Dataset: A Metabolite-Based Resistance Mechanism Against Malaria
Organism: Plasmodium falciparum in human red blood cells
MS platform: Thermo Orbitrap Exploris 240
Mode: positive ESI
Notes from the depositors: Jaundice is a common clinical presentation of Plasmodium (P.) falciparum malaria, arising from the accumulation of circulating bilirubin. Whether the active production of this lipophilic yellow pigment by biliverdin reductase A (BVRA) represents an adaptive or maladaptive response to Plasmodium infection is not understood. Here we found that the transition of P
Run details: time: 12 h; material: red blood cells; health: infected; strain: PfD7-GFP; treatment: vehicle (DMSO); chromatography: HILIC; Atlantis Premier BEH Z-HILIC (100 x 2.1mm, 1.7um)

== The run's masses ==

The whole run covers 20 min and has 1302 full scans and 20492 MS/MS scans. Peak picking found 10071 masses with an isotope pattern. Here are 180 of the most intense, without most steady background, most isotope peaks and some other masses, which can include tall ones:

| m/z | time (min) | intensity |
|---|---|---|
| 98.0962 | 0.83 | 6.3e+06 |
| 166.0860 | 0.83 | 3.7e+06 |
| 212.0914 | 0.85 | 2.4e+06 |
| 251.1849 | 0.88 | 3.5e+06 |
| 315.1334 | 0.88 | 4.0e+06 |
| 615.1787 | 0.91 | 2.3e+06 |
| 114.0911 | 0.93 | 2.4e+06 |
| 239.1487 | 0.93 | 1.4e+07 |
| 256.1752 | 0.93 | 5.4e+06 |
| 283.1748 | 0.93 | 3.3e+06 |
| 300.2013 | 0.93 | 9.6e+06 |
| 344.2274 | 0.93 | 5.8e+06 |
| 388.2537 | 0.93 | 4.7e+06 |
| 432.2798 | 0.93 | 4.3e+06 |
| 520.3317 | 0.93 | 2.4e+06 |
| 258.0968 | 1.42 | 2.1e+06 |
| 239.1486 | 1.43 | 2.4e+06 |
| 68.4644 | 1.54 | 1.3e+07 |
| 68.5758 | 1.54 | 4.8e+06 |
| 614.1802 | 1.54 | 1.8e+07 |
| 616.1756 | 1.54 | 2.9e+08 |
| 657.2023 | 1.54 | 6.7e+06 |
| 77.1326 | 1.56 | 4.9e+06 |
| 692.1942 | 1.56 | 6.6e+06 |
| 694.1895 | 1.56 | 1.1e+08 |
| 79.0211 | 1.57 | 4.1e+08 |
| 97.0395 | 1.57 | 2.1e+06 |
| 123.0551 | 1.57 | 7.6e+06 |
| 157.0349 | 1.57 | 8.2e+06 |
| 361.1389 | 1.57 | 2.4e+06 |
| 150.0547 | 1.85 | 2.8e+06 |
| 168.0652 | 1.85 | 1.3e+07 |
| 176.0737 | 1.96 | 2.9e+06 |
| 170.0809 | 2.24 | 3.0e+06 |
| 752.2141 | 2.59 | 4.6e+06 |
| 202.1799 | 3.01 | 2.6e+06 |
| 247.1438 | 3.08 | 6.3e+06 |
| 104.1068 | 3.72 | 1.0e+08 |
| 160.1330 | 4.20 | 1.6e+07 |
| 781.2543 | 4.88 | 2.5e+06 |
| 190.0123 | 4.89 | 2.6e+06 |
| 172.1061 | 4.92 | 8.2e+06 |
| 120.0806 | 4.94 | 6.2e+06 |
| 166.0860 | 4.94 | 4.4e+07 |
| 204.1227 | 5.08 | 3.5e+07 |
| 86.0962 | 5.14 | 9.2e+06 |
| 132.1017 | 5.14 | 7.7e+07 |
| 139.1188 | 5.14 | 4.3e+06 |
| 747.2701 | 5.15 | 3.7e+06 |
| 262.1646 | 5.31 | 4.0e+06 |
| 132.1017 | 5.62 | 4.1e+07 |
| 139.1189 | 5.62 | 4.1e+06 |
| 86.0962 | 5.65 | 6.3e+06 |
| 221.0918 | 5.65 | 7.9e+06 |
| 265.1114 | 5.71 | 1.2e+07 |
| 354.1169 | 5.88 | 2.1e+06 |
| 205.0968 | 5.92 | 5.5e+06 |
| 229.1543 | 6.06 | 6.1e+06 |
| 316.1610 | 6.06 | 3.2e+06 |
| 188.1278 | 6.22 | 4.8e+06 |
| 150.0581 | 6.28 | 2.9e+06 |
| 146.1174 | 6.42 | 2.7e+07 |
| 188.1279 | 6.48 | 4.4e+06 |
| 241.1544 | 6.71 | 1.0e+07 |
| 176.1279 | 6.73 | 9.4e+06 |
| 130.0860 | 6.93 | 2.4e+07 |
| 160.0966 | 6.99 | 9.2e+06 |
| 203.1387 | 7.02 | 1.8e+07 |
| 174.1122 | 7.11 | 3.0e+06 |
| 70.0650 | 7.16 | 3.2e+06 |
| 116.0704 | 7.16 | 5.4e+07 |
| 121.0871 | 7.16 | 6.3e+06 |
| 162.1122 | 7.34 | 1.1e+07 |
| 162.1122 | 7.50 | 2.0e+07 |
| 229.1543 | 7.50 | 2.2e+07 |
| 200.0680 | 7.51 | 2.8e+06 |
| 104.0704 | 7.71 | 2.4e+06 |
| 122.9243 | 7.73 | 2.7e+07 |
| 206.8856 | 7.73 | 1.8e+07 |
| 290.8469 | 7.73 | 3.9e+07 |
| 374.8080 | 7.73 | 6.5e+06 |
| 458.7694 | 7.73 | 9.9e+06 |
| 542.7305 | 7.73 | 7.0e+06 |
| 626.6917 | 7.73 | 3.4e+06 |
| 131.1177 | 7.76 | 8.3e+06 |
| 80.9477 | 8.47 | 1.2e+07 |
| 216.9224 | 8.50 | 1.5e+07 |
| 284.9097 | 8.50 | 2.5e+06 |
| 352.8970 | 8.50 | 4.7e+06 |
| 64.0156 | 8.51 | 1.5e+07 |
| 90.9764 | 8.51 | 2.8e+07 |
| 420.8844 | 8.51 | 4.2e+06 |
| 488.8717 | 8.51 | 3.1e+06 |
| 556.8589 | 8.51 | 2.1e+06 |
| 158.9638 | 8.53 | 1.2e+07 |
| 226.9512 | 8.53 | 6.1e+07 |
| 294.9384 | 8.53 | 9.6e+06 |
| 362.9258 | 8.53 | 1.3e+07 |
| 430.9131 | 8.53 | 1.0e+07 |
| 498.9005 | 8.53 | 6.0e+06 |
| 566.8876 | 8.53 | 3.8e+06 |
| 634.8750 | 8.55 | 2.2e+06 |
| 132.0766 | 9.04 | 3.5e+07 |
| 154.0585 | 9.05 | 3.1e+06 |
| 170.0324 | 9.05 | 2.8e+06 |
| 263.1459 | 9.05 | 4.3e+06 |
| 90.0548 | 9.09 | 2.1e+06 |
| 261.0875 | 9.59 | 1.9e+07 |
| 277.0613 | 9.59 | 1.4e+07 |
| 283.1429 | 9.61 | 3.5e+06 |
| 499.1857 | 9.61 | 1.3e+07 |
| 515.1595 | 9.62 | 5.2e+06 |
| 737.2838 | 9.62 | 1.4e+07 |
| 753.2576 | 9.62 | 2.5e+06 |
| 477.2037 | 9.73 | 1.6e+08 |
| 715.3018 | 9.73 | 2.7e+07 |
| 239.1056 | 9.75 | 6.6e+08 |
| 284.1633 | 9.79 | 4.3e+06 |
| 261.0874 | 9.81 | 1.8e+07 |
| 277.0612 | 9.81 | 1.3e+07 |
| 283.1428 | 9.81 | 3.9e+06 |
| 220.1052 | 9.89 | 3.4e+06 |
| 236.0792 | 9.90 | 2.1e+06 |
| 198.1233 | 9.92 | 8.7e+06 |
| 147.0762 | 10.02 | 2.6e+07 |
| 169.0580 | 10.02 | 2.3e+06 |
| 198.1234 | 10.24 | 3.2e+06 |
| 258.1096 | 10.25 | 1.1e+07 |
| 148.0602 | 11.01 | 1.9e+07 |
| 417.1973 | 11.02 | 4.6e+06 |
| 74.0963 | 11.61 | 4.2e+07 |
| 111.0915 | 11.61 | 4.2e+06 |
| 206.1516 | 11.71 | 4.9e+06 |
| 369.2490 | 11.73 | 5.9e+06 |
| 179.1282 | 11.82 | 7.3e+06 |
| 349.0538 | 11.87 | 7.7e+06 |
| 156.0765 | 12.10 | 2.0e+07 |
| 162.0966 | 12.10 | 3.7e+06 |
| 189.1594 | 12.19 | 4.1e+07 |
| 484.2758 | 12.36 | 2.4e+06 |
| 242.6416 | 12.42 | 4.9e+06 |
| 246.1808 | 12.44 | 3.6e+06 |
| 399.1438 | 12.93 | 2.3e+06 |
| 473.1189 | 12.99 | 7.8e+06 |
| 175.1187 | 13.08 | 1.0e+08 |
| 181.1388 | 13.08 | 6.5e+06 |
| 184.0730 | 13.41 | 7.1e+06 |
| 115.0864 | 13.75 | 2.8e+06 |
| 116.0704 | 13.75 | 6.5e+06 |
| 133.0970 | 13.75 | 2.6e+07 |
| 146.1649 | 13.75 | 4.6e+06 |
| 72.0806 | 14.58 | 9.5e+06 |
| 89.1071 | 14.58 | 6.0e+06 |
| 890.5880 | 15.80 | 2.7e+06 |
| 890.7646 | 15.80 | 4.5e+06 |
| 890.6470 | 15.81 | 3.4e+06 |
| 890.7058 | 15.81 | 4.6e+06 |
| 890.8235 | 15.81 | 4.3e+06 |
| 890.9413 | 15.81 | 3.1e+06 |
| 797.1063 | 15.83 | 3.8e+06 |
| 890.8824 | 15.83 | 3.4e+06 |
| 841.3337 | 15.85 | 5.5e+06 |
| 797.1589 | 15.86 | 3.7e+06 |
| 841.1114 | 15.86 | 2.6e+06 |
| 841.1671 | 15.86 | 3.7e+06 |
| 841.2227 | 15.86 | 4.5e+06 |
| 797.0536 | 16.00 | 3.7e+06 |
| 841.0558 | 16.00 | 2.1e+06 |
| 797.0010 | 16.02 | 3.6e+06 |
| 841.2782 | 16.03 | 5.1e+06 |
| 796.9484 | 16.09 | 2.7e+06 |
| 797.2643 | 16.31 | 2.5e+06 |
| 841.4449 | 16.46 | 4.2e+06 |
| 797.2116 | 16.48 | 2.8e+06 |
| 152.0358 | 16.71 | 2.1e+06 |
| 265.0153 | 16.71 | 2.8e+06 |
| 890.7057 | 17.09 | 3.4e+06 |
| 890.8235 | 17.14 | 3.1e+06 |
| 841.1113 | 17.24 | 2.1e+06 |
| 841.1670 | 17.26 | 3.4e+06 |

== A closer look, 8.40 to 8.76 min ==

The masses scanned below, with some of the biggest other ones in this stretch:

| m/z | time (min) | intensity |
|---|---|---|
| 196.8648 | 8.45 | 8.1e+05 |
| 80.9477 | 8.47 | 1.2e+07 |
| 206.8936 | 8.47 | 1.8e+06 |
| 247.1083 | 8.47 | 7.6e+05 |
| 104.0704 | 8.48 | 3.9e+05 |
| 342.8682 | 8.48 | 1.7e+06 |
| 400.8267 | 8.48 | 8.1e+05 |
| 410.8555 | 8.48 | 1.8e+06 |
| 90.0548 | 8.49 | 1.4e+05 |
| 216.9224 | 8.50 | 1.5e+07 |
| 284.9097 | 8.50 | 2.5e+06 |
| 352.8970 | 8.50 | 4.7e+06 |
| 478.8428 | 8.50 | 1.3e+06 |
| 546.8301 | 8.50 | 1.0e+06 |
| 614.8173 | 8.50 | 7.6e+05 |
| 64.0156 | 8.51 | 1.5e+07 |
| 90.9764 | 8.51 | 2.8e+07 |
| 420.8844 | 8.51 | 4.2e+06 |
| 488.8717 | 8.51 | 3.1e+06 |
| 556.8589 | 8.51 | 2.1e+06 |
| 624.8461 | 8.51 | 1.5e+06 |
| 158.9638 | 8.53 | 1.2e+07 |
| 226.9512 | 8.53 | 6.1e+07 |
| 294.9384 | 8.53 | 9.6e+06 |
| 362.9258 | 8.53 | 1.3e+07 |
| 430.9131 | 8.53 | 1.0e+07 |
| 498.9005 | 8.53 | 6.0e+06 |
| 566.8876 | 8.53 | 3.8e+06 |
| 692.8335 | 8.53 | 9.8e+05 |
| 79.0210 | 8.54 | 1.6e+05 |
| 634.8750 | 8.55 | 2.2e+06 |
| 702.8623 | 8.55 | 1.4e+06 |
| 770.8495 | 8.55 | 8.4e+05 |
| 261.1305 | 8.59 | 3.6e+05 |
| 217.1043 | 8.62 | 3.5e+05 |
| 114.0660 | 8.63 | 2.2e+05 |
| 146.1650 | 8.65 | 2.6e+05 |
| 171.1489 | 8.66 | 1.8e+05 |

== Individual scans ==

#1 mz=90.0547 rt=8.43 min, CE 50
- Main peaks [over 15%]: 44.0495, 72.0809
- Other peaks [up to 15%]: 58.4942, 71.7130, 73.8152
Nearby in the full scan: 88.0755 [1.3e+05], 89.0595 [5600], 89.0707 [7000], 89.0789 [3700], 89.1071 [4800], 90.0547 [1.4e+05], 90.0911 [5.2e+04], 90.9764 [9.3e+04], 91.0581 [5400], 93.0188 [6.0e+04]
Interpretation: Tentatively Alanine, CC(N)C(=O)O (C3H7NO2, [M+H]+). Likely class: Carboxylic acids and derivatives.
Structure candidates for C3H7NO2 [M+H]+, most likely first: 0.51 Alanine, CC(N)C(=O)O; 0.13 Sarcosine, CNCC(=O)O; 0.36 not listed
Peaks: 44.0495 C2H6N+ (loss of CH2O2)

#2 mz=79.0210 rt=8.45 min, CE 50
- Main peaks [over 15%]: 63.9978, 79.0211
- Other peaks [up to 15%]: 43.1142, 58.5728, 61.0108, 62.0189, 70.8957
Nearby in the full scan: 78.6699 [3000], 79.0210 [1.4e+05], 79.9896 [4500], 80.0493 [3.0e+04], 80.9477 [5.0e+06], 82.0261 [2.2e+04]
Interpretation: [M+H]+ of C2H6OS, probably Dimethyl sulfoxide, C[S+](C)[O-].
Structure candidates for C2H6OS [M+H]+, most likely first: 0.89 Dimethyl sulfoxide, C[S+](C)[O-]; 0.11 not listed
Peaks: 79.0211 precursor; 61.0108 C2H5S+ (loss of H2O)

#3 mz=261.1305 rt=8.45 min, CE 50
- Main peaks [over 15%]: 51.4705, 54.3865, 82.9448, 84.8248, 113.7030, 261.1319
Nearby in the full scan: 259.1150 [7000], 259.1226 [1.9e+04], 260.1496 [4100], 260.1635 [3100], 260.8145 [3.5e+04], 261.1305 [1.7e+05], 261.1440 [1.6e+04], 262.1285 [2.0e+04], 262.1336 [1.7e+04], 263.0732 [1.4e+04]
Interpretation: Composition C10H22NaO6+; not identified further. Another ion of the same compound would help confirm this. Some main peaks are unassigned, so the spectrum may be mixed.

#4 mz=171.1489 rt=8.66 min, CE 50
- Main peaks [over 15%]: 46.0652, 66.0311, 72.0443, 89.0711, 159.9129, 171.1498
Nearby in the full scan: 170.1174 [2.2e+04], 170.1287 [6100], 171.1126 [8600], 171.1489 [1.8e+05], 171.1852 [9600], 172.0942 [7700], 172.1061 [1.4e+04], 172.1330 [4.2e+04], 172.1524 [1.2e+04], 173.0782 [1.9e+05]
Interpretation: C9H19N2O+; most likely C9H18N2O as [M+H]+. No structure assigned. Likely class: Organic carbonic acids and derivatives.
Structure candidates for C9H18N2O [M+H]+, most likely first: 0.15 3-Cyclohexyl-1,1-dimethylurea, CN(C)C(=O)NC1CCCCC1; 0.85 not listed
Peaks: 171.1498 precursor; 89.0711 C3H9N2O+ (loss of C6H10); 72.0443 C3H6NO+ (loss of C6H13N); 46.0652 C2H8N+ (loss of C7H11NO)

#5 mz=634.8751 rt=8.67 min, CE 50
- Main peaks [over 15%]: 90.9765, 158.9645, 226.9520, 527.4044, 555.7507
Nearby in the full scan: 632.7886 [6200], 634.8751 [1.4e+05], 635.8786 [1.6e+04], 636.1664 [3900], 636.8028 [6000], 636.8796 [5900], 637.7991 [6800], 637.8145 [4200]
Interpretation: Reads as salt cluster ion.

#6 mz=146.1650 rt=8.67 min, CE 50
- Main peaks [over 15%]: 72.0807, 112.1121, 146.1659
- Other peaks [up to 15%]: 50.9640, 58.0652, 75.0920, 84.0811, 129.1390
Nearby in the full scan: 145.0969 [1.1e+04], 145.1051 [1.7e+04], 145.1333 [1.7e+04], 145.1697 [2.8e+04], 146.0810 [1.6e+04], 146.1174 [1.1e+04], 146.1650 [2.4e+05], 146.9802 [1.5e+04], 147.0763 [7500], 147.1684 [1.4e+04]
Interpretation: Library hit: spermidine; C7H19N3; [M+H]+; NCCCCNCCCN. (Organonitrogen compounds).
Peaks: 146.1659 precursor; 129.1390 C7H17N2+ (loss of NH3); 75.0920 C3H11N2+ (loss of C4H9N); 72.0807 C4H10N+ from *CCCCN; 58.0652 C3H8N+ (loss of C4H12N2)

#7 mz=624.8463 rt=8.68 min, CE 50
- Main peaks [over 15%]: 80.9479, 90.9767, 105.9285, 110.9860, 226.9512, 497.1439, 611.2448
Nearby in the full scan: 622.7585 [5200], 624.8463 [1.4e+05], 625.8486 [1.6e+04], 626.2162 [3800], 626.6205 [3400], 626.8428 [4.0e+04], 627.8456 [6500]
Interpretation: Reads as inorganic or metal-containing ion.

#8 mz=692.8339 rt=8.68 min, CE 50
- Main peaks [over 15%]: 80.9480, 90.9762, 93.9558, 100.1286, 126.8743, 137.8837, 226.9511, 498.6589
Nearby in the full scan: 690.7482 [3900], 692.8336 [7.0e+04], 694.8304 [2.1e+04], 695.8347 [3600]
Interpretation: Reads as inorganic or metal-containing ion.

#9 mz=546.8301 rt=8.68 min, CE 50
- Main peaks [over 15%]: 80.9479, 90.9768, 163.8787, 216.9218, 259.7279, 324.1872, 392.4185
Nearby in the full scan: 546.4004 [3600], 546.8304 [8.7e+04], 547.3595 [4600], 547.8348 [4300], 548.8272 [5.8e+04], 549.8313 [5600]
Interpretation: Reads as inorganic or metal-containing ion.

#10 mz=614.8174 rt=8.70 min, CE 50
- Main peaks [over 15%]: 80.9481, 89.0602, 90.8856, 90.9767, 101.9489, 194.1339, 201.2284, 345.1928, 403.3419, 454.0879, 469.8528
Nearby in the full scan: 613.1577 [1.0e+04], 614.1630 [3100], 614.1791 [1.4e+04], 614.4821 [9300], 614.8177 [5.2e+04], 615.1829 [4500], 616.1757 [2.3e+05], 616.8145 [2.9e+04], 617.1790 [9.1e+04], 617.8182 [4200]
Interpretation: Reads as inorganic or metal-containing ion. This scan alone may not settle the call.

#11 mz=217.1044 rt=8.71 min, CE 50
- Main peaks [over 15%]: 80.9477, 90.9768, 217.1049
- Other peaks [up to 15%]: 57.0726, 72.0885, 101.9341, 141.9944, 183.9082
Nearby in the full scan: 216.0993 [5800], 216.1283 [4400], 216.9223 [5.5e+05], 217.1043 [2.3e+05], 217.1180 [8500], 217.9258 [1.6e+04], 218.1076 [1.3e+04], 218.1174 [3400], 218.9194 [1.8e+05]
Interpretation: Reads as inorganic or metal-containing ion. This scan alone may not settle the call. The spectrum may be mixed.

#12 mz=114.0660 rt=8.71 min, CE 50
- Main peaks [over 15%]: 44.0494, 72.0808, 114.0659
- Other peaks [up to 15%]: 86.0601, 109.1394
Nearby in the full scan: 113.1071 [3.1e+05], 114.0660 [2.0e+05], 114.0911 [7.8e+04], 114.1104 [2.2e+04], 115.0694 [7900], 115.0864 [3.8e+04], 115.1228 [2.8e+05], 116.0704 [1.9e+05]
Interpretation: C4H8N3O+; most likely C4H7N3O as [M+H]+. No structure assigned.
Structure candidates for C4H7N3O [M+H]+, most likely first: 0.34 Creatinine, CN1CC(=O)NC1=N; 0.66 not listed
Peaks: 114.0659 precursor; 44.0494 C2H6N+ (loss of C2H2N2O)

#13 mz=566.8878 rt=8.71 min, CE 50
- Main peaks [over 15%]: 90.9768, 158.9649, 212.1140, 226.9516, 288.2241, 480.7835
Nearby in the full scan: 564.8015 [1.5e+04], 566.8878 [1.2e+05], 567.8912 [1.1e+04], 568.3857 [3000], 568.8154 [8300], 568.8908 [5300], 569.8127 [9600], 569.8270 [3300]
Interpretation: Reads as salt cluster ion.

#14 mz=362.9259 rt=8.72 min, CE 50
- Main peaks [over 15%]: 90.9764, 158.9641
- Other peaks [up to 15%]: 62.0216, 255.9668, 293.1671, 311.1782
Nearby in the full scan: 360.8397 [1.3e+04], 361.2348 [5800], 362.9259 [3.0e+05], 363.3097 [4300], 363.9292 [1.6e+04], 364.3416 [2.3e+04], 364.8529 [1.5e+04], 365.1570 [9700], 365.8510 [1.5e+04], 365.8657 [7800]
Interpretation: Reads as salt cluster ion.

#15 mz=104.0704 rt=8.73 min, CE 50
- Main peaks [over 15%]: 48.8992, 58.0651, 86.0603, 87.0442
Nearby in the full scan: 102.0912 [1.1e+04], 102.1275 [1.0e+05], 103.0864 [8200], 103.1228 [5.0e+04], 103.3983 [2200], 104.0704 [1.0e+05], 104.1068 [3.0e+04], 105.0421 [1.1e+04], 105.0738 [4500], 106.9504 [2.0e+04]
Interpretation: Composition C4H10NO2+; not identified further.
Peaks: 87.0442 C4H7O2+ (loss of NH3); 86.0603 C4H8NO+ (loss of H2O); 58.0651 C3H8N+ (loss of CH2O2)

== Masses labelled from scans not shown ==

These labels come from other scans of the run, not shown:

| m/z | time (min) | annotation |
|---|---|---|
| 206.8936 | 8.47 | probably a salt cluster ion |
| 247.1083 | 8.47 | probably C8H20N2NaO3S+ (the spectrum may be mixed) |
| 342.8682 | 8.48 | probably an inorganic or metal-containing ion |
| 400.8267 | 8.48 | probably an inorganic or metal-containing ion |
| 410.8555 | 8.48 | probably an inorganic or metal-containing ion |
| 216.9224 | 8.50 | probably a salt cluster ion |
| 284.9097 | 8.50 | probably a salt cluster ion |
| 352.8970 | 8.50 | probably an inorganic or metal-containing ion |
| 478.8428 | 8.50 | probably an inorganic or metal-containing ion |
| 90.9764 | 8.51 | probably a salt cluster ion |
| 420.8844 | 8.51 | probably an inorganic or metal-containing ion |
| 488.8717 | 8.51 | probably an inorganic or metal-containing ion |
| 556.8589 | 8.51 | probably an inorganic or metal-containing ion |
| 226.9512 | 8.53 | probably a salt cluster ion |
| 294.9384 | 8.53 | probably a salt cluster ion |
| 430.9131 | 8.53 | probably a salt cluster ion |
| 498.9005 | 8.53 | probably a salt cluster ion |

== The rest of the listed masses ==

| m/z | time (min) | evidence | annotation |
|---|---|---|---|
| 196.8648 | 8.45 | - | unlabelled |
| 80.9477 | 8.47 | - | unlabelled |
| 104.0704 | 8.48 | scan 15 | C4H10NO2+ |
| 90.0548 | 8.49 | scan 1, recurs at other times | tentatively Alanine, C3H7NO2 [M+H]+ (perhaps background, or a peak's tail) |
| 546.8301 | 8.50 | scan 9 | probably an inorganic or metal-containing ion |
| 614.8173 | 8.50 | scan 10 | probably an inorganic or metal-containing ion |
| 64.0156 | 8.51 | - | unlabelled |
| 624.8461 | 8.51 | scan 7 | probably an inorganic or metal-containing ion |
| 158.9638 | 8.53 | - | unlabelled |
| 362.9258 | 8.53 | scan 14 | probably a salt cluster ion |
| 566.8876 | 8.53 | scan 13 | probably a salt cluster ion |
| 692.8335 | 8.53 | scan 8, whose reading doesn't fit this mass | unlabelled |
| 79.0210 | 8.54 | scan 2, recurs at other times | likely Dimethyl sulfoxide, C2H6OS [M+H]+, usually a lab contaminant (perhaps background, or a peak's tail) |
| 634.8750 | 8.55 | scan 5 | probably a salt cluster ion |
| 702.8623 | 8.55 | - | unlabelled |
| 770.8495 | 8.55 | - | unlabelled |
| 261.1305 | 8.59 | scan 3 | probably C10H22NaO6+ (the spectrum may be mixed) |
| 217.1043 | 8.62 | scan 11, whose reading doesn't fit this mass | unlabelled |
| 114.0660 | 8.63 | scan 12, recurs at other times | probably C4H7N3O [M+H]+ (perhaps background, or a peak's tail) |
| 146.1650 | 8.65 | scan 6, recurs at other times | putatively spermidine, C7H19N3 [M+H]+ (perhaps background, or a peak's tail) |
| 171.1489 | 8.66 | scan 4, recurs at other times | probably C9H18N2O [M+H]+ (perhaps background, or a peak's tail) |